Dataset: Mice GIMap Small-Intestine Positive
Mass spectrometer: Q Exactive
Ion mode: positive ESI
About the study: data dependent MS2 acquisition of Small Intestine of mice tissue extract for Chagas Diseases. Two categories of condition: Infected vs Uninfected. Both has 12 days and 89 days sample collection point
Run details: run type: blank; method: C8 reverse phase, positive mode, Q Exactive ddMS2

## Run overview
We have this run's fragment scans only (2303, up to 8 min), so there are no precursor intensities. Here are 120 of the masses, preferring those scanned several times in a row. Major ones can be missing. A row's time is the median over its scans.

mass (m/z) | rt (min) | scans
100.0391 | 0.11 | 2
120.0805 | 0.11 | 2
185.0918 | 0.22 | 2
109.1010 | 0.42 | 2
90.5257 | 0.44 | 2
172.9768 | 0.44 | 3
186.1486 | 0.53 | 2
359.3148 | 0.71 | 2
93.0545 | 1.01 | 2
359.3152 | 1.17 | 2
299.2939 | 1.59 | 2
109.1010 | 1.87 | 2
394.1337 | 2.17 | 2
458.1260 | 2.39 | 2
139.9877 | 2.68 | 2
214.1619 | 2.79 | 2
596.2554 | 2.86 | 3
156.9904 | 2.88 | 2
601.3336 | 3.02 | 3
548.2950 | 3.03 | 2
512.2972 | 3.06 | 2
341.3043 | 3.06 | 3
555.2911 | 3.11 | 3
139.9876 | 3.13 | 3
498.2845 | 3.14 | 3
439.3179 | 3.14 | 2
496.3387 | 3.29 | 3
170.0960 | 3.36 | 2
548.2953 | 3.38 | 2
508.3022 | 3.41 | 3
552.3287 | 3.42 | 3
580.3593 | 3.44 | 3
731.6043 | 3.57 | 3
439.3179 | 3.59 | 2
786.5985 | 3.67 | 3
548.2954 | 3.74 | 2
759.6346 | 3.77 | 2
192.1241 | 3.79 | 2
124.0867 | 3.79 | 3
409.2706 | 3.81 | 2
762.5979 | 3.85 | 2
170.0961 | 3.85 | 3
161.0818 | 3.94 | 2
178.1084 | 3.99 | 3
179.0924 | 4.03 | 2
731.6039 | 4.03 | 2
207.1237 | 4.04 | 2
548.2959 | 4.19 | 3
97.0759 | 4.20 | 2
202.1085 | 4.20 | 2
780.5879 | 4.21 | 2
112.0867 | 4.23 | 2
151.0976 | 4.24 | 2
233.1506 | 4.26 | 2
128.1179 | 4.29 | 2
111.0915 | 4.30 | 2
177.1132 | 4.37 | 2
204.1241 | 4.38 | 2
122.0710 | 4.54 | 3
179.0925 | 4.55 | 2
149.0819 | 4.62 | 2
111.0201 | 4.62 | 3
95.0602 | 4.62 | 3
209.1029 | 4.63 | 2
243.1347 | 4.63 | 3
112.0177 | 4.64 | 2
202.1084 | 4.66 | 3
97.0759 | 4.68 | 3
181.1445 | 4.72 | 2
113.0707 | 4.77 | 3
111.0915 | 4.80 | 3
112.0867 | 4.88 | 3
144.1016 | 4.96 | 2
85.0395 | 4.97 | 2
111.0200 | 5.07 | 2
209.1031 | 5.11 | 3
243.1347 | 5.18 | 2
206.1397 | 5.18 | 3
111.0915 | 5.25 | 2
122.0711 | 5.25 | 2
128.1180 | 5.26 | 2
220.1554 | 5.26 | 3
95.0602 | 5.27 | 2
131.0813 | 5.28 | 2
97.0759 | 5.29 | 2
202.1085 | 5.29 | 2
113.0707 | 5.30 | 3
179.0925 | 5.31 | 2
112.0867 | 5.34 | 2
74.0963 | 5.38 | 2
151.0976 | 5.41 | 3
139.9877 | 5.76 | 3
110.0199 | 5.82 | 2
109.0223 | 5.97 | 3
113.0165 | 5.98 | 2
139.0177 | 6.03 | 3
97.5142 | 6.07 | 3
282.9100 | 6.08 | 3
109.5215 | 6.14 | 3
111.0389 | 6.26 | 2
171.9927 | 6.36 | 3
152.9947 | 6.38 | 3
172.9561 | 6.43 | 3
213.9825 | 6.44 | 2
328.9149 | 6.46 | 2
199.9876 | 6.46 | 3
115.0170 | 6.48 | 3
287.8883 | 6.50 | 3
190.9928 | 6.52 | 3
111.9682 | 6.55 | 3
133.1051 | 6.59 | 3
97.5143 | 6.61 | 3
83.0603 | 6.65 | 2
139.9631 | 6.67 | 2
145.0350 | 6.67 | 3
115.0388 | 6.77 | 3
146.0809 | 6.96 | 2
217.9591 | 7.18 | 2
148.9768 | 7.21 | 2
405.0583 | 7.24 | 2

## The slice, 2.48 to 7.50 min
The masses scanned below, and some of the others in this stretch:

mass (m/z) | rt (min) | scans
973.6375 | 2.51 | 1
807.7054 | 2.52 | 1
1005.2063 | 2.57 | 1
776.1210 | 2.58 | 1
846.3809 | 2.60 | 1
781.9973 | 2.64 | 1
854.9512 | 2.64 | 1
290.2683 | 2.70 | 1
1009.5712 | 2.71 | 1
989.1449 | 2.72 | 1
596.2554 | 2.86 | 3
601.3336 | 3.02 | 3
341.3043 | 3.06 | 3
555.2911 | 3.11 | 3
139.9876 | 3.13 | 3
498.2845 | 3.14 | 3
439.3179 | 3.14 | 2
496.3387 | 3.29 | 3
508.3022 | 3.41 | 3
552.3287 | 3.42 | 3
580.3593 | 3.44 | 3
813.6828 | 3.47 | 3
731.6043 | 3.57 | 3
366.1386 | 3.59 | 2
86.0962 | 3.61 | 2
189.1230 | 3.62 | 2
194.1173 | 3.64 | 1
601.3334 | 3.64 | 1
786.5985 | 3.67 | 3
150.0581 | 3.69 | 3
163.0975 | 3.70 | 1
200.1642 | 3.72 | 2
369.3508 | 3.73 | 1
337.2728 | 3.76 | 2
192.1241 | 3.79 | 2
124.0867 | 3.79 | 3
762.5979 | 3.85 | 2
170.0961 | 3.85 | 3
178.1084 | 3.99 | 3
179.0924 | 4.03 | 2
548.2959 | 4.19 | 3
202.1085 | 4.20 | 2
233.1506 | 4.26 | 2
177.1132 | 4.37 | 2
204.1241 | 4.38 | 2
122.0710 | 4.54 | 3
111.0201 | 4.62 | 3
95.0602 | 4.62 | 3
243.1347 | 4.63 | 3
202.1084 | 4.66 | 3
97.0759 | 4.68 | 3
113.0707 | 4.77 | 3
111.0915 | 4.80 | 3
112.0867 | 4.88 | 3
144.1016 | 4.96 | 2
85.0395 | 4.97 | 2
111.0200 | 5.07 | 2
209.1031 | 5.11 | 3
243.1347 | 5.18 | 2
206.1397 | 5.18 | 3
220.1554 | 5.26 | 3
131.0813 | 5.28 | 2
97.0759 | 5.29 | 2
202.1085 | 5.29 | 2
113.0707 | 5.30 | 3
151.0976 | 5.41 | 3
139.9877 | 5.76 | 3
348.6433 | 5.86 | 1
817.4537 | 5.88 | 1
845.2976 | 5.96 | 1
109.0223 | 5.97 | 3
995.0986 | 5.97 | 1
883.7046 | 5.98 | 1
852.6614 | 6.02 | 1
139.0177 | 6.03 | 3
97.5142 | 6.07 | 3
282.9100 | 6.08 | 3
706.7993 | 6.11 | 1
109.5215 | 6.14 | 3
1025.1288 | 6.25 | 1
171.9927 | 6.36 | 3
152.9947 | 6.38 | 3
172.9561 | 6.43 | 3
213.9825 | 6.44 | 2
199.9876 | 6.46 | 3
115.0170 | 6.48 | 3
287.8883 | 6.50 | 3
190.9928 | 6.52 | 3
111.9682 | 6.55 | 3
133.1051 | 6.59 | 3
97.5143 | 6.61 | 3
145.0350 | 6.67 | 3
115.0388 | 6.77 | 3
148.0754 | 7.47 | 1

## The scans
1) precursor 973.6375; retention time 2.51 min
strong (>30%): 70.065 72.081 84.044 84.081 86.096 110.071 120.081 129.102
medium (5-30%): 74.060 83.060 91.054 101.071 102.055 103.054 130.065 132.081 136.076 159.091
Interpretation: Small ions: 159.091 C10H11N2+, 136.076 C8H10NO+, 132.081 C9H10N+, 130.065 C9H8N+, 129.102 C6H13N2O+, 120.081 C8H10N+, 110.071 C5H8N3+, 103.054 C8H7+, 102.055 C4H8NO2+, 101.071 C4H9N2O+, 91.054 C7H7+, 86.096 C5H12N+, 84.081 C5H10N+, 84.044 C4H6NO+, 83.060 C4H7N2+, 74.060 C3H8NO+, 72.081 C4H10N+, 70.065 C4H8N+. Often a marker: 136.076 (tyrosine immonium), 120.081 (phenylalanine immonium), 110.071 (histidine immonium); isomers are possible.

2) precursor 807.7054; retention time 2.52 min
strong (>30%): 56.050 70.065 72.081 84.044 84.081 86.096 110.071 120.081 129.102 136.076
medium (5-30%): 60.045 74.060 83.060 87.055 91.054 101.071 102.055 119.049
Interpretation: Small ions: 136.076 C8H10NO+, 129.102 C6H13N2O+, 120.081 C8H10N+, 110.071 C5H8N3+, 102.055 C4H8NO2+, 101.071 C4H9N2O+, 91.054 C7H7+, 87.055 C3H7N2O+, 86.096 C5H12N+, 84.081 C5H10N+, 84.044 C4H6NO+, 83.060 C4H7N2+, 74.060 C3H8NO+, 72.081 C4H10N+, 70.065 C4H8N+, 60.045 C2H6NO+, 56.050 C3H6N+. Often a marker: 136.076 (tyrosine immonium), 120.081 (phenylalanine immonium), 110.071 (histidine immonium); isomers are possible.

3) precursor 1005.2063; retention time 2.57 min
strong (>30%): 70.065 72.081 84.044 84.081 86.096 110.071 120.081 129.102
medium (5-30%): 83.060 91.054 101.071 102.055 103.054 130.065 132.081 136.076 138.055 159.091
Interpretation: Small ions: 159.091 C10H11N2+, 138.055 C7H8NO2+, 136.076 C8H10NO+, 132.081 C9H10N+, 130.065 C9H8N+, 129.102 C6H13N2O+, 120.081 C8H10N+, 110.071 C5H8N3+, 103.054 C8H7+, 102.055 C4H8NO2+, 101.071 C4H9N2O+, 91.054 C7H7+, 86.096 C5H12N+, 84.081 C5H10N+, 84.044 C4H6NO+, 83.060 C4H7N2+, 72.081 C4H10N+, 70.065 C4H8N+. Often a marker: 136.076 (tyrosine immonium), 120.081 (phenylalanine immonium), 110.071 (histidine immonium); isomers are possible.

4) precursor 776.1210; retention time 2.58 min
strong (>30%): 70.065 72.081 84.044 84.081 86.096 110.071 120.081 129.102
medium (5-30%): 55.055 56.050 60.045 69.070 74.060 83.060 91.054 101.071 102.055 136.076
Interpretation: Small ions: 136.076 C8H10NO+, 129.102 C6H13N2O+, 120.081 C8H10N+, 110.071 C5H8N3+, 102.055 C4H8NO2+, 101.071 C4H9N2O+, 91.054 C7H7+, 86.096 C5H12N+, 84.081 C5H10N+, 84.044 C4H6NO+, 83.060 C4H7N2+, 74.060 C3H8NO+, 72.081 C4H10N+, 70.065 C4H8N+, 69.070 C5H9+, 60.045 C2H6NO+, 56.050 C3H6N+, 55.055 C4H7+. Often a marker: 136.076 (tyrosine immonium), 120.081 (phenylalanine immonium), 110.071 (histidine immonium); isomers are possible.

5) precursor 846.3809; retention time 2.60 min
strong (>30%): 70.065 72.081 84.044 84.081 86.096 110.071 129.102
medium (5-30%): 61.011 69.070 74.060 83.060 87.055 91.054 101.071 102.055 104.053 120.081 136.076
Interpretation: Small ions: 136.076 C8H10NO+, 129.102 C6H13N2O+, 120.081 C8H10N+, 110.071 C5H8N3+, 102.055 C4H8NO2+, 101.071 C4H9N2O+, 91.054 C7H7+, 87.055 C3H7N2O+, 86.096 C5H12N+, 84.081 C5H10N+, 84.044 C4H6NO+, 83.060 C4H7N2+, 74.060 C3H8NO+, 72.081 C4H10N+, 70.065 C4H8N+, 69.070 C5H9+. Often a marker: 136.076 (tyrosine immonium), 120.081 (phenylalanine immonium), 110.071 (histidine immonium); isomers are possible.

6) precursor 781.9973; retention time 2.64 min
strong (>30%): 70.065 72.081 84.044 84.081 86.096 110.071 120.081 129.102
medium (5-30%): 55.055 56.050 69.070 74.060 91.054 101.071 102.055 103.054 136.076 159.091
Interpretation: Small ions: 159.091 C10H11N2+, 136.076 C8H10NO+, 129.102 C6H13N2O+, 120.081 C8H10N+, 110.071 C5H8N3+, 103.054 C8H7+, 102.055 C4H8NO2+, 101.071 C4H9N2O+, 91.054 C7H7+, 86.096 C5H12N+, 84.081 C5H10N+, 84.044 C4H6NO+, 74.060 C3H8NO+, 72.081 C4H10N+, 70.065 C4H8N+, 69.070 C5H9+, 56.050 C3H6N+, 55.055 C4H7+. Often a marker: 136.076 (tyrosine immonium), 120.081 (phenylalanine immonium), 110.071 (histidine immonium); isomers are possible.

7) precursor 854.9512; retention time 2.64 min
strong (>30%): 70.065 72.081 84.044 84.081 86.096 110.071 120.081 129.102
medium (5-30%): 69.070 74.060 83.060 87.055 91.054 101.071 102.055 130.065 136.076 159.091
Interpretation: Small ions: 159.091 C10H11N2+, 136.076 C8H10NO+, 130.065 C9H8N+, 129.102 C6H13N2O+, 120.081 C8H10N+, 110.071 C5H8N3+, 102.055 C4H8NO2+, 101.071 C4H9N2O+, 91.054 C7H7+, 87.055 C3H7N2O+, 86.096 C5H12N+, 84.081 C5H10N+, 84.044 C4H6NO+, 83.060 C4H7N2+, 74.060 C3H8NO+, 72.081 C4H10N+, 70.065 C4H8N+, 69.070 C5H9+. Often a marker: 136.076 (tyrosine immonium), 120.081 (phenylalanine immonium), 110.071 (histidine immonium); isomers are possible.

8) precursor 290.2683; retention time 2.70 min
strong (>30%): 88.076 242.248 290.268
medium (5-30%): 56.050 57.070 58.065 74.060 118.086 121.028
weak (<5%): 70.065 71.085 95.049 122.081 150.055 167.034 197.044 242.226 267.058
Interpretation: [M+H]+ of C16H35NO3; a weak lead is N,N-bis(2-hydroxyethyl)dodecan-1-amine oxide, CCCCCCCCCCCC[N+]([O-])(CCO)CCO or something close to it.
Assigned peaks: 290.268 C16H36NO3+ (precursor); 242.248 C15H32NO+ (CH4O2 lost); 122.081 C4H12NO3+; 118.086 C5H12NO2+; 95.049 C6H7O+; 88.076 C4H10NO+; 74.060 C3H8NO+; 71.085 C5H11+; 70.065 C4H8N+; 58.065 C3H8N+; 57.070 C4H9+; 56.050 C3H6N+

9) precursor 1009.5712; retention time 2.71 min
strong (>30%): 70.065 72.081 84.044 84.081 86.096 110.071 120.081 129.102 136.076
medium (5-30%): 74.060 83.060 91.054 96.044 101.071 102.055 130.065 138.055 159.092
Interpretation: Small ions: 159.092 C10H11N2+, 138.055 C7H8NO2+, 136.076 C8H10NO+, 130.065 C9H8N+, 129.102 C6H13N2O+, 120.081 C8H10N+, 110.071 C5H8N3+, 102.055 C4H8NO2+, 101.071 C4H9N2O+, 96.044 C5H6NO+, 91.054 C7H7+, 86.096 C5H12N+, 84.081 C5H10N+, 84.044 C4H6NO+, 83.060 C4H7N2+, 74.060 C3H8NO+, 72.081 C4H10N+, 70.065 C4H8N+. Often a marker: 136.076 (tyrosine immonium), 120.081 (phenylalanine immonium), 110.071 (histidine immonium); isomers are possible.

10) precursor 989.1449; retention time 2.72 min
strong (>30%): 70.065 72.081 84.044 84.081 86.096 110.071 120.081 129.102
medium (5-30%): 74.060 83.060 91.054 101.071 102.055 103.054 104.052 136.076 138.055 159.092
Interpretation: Small ions: 159.092 C10H11N2+, 138.055 C7H8NO2+, 136.076 C8H10NO+, 129.102 C6H13N2O+, 120.081 C8H10N+, 110.071 C5H8N3+, 103.054 C8H7+, 102.055 C4H8NO2+, 101.071 C4H9N2O+, 91.054 C7H7+, 86.096 C5H12N+, 84.081 C5H10N+, 84.044 C4H6NO+, 83.060 C4H7N2+, 74.060 C3H8NO+, 72.081 C4H10N+, 70.065 C4H8N+. Often a marker: 136.076 (tyrosine immonium), 120.081 (phenylalanine immonium), 110.071 (histidine immonium); isomers are possible.

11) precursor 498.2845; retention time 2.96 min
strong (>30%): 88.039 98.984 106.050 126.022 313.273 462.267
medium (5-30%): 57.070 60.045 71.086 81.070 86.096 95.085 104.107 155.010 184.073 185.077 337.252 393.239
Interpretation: Small ions: 106.050 C3H8NO3+, 104.107 C5H14NO+, 95.085 C7H11+, 88.039 C3H6NO2+, 86.096 C5H12N+, 81.070 C6H9+, 71.086 C5H11+, 60.045 C2H6NO+, 57.070 C4H9+. Often a marker: 104.107 (choline); isomers are possible.

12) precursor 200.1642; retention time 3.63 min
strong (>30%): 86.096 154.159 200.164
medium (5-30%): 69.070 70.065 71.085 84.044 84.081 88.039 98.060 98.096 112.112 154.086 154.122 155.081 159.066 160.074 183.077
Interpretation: The ion is C11H22NO2+. Class: Carboxylic acids and derivatives.
Assigned peaks: 200.164 C11H22NO2+ (precursor); 154.159 C10H20N+ (CH2O2 lost); 154.122 C9H16NO+ (C2H6O lost); 112.112 C7H14N+ (C4H8O2 lost); 98.096 C6H12N+; 98.060 C5H8NO+; 88.039 C3H6NO2+; 86.096 C5H12N+; 84.081 C5H10N+; 84.044 C4H6NO+; 71.085 C5H11+; 70.065 C4H8N+; 69.070 C5H9+

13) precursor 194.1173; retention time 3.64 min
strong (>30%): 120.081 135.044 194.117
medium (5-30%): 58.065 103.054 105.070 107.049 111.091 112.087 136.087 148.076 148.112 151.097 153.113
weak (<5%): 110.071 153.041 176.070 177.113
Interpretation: The ion is C11H16NO2+.
Assigned peaks: 194.117 C11H16NO2+ (precursor); 148.112 C10H14N+ (CH2O2 lost); 148.076 C9H10NO+ (C2H6O lost); 135.044 C8H7O2+ (C3H9N lost); 120.081 C8H10N+ (C3H6O2 lost); 107.049 C7H7O+ (C4H9NO lost); 105.070 C8H9+ (C3H7NO2 lost); 103.054 C8H7+ (C3H9NO2 lost); 58.065 C3H8N+

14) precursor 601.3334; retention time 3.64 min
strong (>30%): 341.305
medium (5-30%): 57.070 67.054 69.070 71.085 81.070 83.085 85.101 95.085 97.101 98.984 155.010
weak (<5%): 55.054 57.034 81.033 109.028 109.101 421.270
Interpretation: [M+H]+ of LPI 18:0, C27H53O12P.
Assigned peaks: 341.305 C21H41O3+; 155.010 C3H8O5P+; 98.984 H4O4P+; 97.101 C7H13+; 95.085 C7H11+; 85.101 C6H13+; 83.085 C6H11+; 81.070 C6H9+; 71.085 C5H11+; 69.070 C5H9+; 67.054 C5H7+; 57.070 C4H9+

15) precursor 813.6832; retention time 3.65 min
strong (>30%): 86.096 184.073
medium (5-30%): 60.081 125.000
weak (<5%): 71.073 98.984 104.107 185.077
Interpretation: SM 42:2;O2, C47H93N2O6P, [M+H]+; sphingomyelin by its class-specific fragments.
Assigned peaks: 184.073 C5H15NO4P+; 125.000 C2H6O4P+; 86.096 C5H12N+; 60.081 C3H10N+

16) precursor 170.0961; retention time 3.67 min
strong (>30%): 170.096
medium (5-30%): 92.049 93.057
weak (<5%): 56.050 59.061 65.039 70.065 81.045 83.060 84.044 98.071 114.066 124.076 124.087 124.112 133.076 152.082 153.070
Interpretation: The ion is C12H12N+. Class: Benzene and substituted derivatives.
Assigned peaks: 170.096 C12H12N+ (precursor); 153.070 C12H9+ (NH3 lost); 93.057 C6H7N+•; 92.049 C6H6N+ (C6H6 lost); 70.065 C4H8N+; 65.039 C5H5+; 56.050 C3H6N+

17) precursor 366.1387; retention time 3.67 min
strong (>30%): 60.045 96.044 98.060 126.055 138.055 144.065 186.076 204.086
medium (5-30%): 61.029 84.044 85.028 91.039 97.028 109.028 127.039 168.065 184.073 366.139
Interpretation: The ion is C14H24NO10+. Class: Organooxygen compounds.
Assigned peaks: 366.139 C14H24NO10+ (precursor); 204.086 C8H14NO5+; 186.076 C8H12NO4+; 168.065 C8H10NO3+; 144.065 C6H10NO3+; 138.055 C7H8NO2+; 127.039 C6H7O3+; 126.055 C6H8NO2+; 109.028 C6H5O2+; 98.060 C5H8NO+; 97.028 C5H5O2+; 96.044 C5H6NO+; 91.039 C3H7O3+; 85.028 C4H5O2+; 84.044 C4H6NO+; 61.029 C2H5O2+; 60.045 C2H6NO+

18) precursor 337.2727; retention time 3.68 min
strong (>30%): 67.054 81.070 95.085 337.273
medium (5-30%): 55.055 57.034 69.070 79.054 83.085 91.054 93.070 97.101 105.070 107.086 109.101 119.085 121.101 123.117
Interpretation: The ion is C21H37O3+.
Assigned peaks: 337.273 C21H37O3+ (precursor); 123.117 C9H15+; 121.101 C9H13+; 119.085 C9H11+; 109.101 C8H13+; 107.086 C8H11+; 105.070 C8H9+; 97.101 C7H13+; 95.085 C7H11+; 93.070 C7H9+; 91.054 C7H7+; 83.085 C6H11+; 81.070 C6H9+; 79.054 C6H7+; 69.070 C5H9+; 67.054 C5H7+; 57.034 C3H5O+; 55.055 C4H7+

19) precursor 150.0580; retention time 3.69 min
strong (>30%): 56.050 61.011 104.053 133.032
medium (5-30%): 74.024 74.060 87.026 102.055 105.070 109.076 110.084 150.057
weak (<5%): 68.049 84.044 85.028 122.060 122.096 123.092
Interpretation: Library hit: Methionine; C5H11NO2S; [M+H]+; CSCCC(N)C(=O)O.
Assigned peaks: 150.057 C5H12NO2S+ (precursor); 133.032 C5H9O2S+ (NH3 lost); 104.053 C4H10NS+ (CH2O2 lost); 102.055 C4H8NO2+ (CH4S lost); 87.026 C4H7S+ (CH5NO2 lost); 85.028 C4H5O2+; 84.044 C4H6NO+; 74.060 C3H8NO+ (C2H4OS lost); 74.024 C2H4NO2+ (C3H8S lost); 61.011 C2H5S+ (C3H7NO2 lost); 56.050 C3H6N+ (C2H6O2S lost)

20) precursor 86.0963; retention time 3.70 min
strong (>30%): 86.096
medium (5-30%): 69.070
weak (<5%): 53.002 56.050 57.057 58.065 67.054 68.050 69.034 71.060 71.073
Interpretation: The ion is C5H12N+. Possibly formed in the source.
Assigned peaks: 86.096 C5H12N+ (precursor); 69.070 C5H9+ (NH3 lost); 58.065 C3H8N+ (C2H4 lost); 56.050 C3H6N+ (C2H6 lost)

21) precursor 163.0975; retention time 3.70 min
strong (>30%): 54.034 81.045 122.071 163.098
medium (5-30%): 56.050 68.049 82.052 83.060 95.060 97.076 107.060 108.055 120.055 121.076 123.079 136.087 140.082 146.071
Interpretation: The ion is C8H11N4+.
Assigned peaks: 163.098 C8H11N4+ (precursor); 146.071 C8H8N3+ (NH3 lost); 136.087 C7H10N3+ (HCN lost); 123.079 C6H9N3+•; 122.071 C6H8N3+ (C2H3N lost); 121.076 C7H9N2+ (CH2N2 lost); 120.055 C6H6N3+ (C2H5N lost); 108.055 C5H6N3+ (C3H5N lost); 107.060 C6H7N2+ (C2H4N2 lost); 97.076 C5H9N2+ (C3H2N2 lost); 95.060 C5H7N2+ (C3H4N2 lost); 83.060 C4H7N2+ (C4H4N2 lost); 81.045 C4H5N2+ (C4H6N2 lost); 68.049 C4H6N+ (C4H5N3 lost); 56.050 C3H6N+; 54.034 C3H4N+

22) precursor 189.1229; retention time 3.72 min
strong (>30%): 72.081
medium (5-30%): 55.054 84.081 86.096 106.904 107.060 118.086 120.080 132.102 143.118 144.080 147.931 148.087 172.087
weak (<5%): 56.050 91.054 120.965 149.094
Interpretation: Likely formula C8H16N2O3 ([M+H]+, ion C8H17N2O3+).
Assigned peaks: 143.118 C7H15N2O+ (CH2O2 lost); 132.102 C6H14NO2+ (C2H3NO lost); 118.086 C5H12NO2+ (C3H5NO lost); 107.060 C6H7N2+; 86.096 C5H12N+; 84.081 C5H10N+; 72.081 C4H10N+; 55.054 C4H7+

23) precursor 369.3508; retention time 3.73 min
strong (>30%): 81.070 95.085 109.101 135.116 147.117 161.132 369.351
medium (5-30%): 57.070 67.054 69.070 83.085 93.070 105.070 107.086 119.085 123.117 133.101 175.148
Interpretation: The ion is C27H45+.
Assigned peaks: 369.351 C27H45+ (precursor); 175.148 C13H19+; 161.132 C12H17+; 147.117 C11H15+; 135.116 C10H15+; 133.101 C10H13+; 123.117 C9H15+; 119.085 C9H11+; 109.101 C8H13+; 107.086 C8H11+; 105.070 C8H9+; 95.085 C7H11+; 93.070 C7H9+; 83.085 C6H11+; 81.070 C6H9+; 69.070 C5H9+; 67.054 C5H7+; 57.070 C4H9+

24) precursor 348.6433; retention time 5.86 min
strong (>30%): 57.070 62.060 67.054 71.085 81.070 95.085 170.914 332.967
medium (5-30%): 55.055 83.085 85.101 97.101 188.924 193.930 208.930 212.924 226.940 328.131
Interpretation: Small ions: 97.101 C7H13+, 95.085 C7H11+, 85.101 C6H13+, 83.085 C6H11+, 81.070 C6H9+, 71.085 C5H11+, 67.054 C5H7+, 62.060 C2H8NO+, 57.070 C4H9+, 55.055 C4H7+.

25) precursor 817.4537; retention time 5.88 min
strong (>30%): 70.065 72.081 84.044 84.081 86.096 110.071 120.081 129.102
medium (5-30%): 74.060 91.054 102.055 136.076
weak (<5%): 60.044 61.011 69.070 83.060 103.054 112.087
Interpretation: Small ions: 136.076 C8H10NO+, 129.102 C6H13N2O+, 120.081 C8H10N+, 110.071 C5H8N3+, 102.055 C4H8NO2+, 91.054 C7H7+, 86.096 C5H12N+, 84.081 C5H10N+, 84.044 C4H6NO+, 74.060 C3H8NO+, 72.081 C4H10N+, 70.065 C4H8N+. Often a marker: 136.076 (tyrosine immonium), 120.081 (phenylalanine immonium), 110.071 (histidine immonium); isomers are possible.

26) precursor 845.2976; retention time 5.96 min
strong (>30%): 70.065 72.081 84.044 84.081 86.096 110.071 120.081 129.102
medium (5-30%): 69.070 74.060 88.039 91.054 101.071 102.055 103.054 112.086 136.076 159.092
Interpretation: Small ions: 159.092 C10H11N2+, 136.076 C8H10NO+, 129.102 C6H13N2O+, 120.081 C8H10N+, 112.086 C5H10N3+, 110.071 C5H8N3+, 103.054 C8H7+, 102.055 C4H8NO2+, 101.071 C4H9N2O+, 91.054 C7H7+, 88.039 C3H6NO2+, 86.096 C5H12N+, 84.081 C5H10N+, 84.044 C4H6NO+, 74.060 C3H8NO+, 72.081 C4H10N+, 70.065 C4H8N+, 69.070 C5H9+. Often a marker: 136.076 (tyrosine immonium), 120.081 (phenylalanine immonium), 110.071 (histidine immonium); isomers are possible.

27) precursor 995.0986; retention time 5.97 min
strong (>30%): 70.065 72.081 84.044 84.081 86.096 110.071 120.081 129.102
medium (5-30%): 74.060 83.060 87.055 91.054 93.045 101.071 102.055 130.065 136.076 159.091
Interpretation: Small ions: 159.091 C10H11N2+, 136.076 C8H10NO+, 130.065 C9H8N+, 129.102 C6H13N2O+, 120.081 C8H10N+, 110.071 C5H8N3+, 102.055 C4H8NO2+, 101.071 C4H9N2O+, 93.045 C5H5N2+, 91.054 C7H7+, 87.055 C3H7N2O+, 86.096 C5H12N+, 84.081 C5H10N+, 84.044 C4H6NO+, 83.060 C4H7N2+, 74.060 C3H8NO+, 72.081 C4H10N+, 70.065 C4H8N+. Often a marker: 136.076 (tyrosine immonium), 120.081 (phenylalanine immonium), 110.071 (histidine immonium); isomers are possible.

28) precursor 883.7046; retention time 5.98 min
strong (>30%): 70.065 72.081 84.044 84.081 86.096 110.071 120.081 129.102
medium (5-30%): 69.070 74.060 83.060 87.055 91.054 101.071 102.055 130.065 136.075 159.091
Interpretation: Small ions: 136.075 C8H10NO+, 130.065 C9H8N+, 129.102 C6H13N2O+, 120.081 C8H10N+, 110.071 C5H8N3+, 102.055 C4H8NO2+, 101.071 C4H9N2O+, 91.054 C7H7+, 87.055 C3H7N2O+, 86.096 C5H12N+, 84.081 C5H10N+, 84.044 C4H6NO+, 83.060 C4H7N2+, 74.060 C3H8NO+, 72.081 C4H10N+, 70.065 C4H8N+, 69.070 C5H9+. Often a marker: 136.075 (tyrosine immonium), 120.081 (phenylalanine immonium), 110.071 (histidine immonium); isomers are possible.

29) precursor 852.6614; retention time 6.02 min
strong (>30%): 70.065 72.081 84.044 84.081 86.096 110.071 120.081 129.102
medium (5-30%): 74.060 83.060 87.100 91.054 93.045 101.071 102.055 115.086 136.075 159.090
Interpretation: Small ions: 136.075 C8H10NO+, 129.102 C6H13N2O+, 120.081 C8H10N+, 115.086 C5H11N2O+, 110.071 C5H8N3+, 102.055 C4H8NO2+, 101.071 C4H9N2O+, 93.045 C5H5N2+, 91.054 C7H7+, 86.096 C5H12N+, 84.081 C5H10N+, 84.044 C4H6NO+, 83.060 C4H7N2+, 74.060 C3H8NO+, 72.081 C4H10N+, 70.065 C4H8N+. Often a marker: 136.075 (tyrosine immonium), 120.081 (phenylalanine immonium), 110.071 (histidine immonium); isomers are possible.

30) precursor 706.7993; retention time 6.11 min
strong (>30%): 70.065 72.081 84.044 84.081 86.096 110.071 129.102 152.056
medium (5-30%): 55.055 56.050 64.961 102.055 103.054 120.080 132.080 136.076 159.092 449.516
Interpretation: Small ions: 159.092 C10H11N2+, 136.076 C8H10NO+, 129.102 C6H13N2O+, 120.080 C8H10N+, 110.071 C5H8N3+, 103.054 C8H7+, 102.055 C4H8NO2+, 86.096 C5H12N+, 84.081 C5H10N+, 84.044 C4H6NO+, 72.081 C4H10N+, 70.065 C4H8N+, 56.050 C3H6N+, 55.055 C4H7+. Often a marker: 120.080 (phenylalanine immonium), 110.071 (histidine immonium), 86.096 (leucine or isoleucine immonium); isomers are possible.

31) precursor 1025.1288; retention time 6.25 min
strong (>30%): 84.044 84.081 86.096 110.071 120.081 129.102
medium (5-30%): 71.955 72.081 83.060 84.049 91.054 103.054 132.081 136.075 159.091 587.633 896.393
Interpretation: Small ions: 159.091 C10H11N2+, 136.075 C8H10NO+, 132.081 C9H10N+, 129.102 C6H13N2O+, 120.081 C8H10N+, 110.071 C5H8N3+, 103.054 C8H7+, 91.054 C7H7+, 86.096 C5H12N+, 84.081 C5H10N+, 84.044 C4H6NO+, 83.060 C4H7N2+, 72.081 C4H10N+. Often a marker: 120.081 (phenylalanine immonium), 110.071 (histidine immonium), 86.096 (leucine or isoleucine immonium); isomers are possible.

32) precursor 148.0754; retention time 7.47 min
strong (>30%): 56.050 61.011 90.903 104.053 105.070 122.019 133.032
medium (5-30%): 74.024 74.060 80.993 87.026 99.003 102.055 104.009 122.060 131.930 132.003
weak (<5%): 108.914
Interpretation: Tentative composition C9H10NO+. Much of the strong signal is not assigned to this ion.

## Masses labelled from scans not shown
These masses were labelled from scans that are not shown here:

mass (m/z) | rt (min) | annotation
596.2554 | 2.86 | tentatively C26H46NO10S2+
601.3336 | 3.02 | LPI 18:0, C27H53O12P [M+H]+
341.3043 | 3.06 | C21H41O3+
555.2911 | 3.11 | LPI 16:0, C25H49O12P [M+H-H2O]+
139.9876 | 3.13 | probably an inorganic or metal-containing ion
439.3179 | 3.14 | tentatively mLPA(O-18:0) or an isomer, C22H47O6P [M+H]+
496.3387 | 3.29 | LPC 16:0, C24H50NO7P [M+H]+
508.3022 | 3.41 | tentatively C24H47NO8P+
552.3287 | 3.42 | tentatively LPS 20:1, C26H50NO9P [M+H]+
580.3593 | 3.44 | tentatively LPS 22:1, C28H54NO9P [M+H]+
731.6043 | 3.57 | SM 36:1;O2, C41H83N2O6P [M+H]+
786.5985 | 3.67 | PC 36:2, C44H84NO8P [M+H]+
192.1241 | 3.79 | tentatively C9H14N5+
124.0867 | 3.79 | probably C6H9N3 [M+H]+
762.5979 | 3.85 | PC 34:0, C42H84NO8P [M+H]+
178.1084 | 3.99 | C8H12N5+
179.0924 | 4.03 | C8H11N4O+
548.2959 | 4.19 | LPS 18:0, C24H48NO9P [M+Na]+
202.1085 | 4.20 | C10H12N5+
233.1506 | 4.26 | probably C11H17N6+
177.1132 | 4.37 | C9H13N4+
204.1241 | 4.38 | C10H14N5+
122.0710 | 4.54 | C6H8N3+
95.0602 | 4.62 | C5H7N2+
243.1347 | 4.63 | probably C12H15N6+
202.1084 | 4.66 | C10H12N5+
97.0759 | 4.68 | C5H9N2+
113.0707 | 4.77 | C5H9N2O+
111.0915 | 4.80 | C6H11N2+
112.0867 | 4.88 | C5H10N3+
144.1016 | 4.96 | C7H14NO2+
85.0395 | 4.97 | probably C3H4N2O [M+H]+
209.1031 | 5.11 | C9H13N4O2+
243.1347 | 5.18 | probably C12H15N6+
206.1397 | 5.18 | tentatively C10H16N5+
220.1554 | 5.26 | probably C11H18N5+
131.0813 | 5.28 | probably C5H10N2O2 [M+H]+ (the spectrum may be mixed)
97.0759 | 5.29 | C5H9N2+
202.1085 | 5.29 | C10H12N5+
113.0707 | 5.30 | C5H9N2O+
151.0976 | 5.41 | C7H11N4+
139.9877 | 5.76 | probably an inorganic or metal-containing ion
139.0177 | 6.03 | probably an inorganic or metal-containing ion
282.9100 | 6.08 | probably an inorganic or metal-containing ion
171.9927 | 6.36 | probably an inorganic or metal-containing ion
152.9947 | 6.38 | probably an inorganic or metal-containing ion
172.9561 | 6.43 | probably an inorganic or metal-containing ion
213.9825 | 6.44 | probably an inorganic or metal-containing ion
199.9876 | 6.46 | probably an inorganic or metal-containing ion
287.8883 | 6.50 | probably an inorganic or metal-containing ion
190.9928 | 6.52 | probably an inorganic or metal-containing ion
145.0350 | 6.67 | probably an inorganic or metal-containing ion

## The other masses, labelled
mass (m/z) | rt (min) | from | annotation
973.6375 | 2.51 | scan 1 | no label
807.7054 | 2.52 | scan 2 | no label
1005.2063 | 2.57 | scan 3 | no label
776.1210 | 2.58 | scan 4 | no label
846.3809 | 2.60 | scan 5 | no label
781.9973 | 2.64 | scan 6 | no label
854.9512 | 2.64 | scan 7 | no label
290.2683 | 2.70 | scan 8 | tentatively N,N-bis(2-hydroxyethyl)dodecan-1-amine oxide or an isomer, C16H35NO3 [M+H]+, usually a lab contaminant
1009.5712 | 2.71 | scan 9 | no label
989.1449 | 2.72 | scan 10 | no label
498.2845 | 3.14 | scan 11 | no label
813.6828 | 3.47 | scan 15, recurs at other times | SM 42:2;O2, C47H93N2O6P [M+H]+ (perhaps background, or a peak's tail)
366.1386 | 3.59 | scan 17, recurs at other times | C14H24NO10+ (perhaps background, or a peak's tail)
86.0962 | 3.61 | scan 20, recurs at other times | C5H12N+ (perhaps background, or a peak's tail)
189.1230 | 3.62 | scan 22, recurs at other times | probably C8H16N2O3 [M+H]+ (perhaps background, or a peak's tail)
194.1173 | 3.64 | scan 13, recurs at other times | C11H16NO2+ (perhaps background, or a peak's tail)
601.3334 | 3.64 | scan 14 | LPI 18:0, C27H53O12P [M+H]+
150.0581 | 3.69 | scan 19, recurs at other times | putatively Methionine, C5H11NO2S [M+H]+ (perhaps background, or a peak's tail)
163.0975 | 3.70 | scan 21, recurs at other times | C8H11N4+ (perhaps background, or a peak's tail)
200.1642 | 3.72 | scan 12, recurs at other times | C11H22NO2+ (perhaps background, or a peak's tail)
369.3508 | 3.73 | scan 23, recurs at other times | C27H45+ (perhaps background, or a peak's tail)
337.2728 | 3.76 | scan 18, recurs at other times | C21H37O3+ (perhaps background, or a peak's tail)
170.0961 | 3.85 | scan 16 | C12H12N+
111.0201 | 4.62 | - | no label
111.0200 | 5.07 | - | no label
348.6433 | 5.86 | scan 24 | no label
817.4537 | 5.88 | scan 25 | no label
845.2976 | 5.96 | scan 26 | no label
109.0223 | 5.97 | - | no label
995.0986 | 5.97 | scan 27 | no label
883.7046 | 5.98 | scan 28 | no label
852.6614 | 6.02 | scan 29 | no label
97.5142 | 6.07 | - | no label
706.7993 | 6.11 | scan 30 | no label
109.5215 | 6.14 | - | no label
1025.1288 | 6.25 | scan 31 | no label
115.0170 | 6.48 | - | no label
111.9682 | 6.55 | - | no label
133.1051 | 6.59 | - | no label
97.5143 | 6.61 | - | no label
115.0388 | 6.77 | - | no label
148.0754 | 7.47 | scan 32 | tentatively C9H10NO+ (the spectrum may be mixed)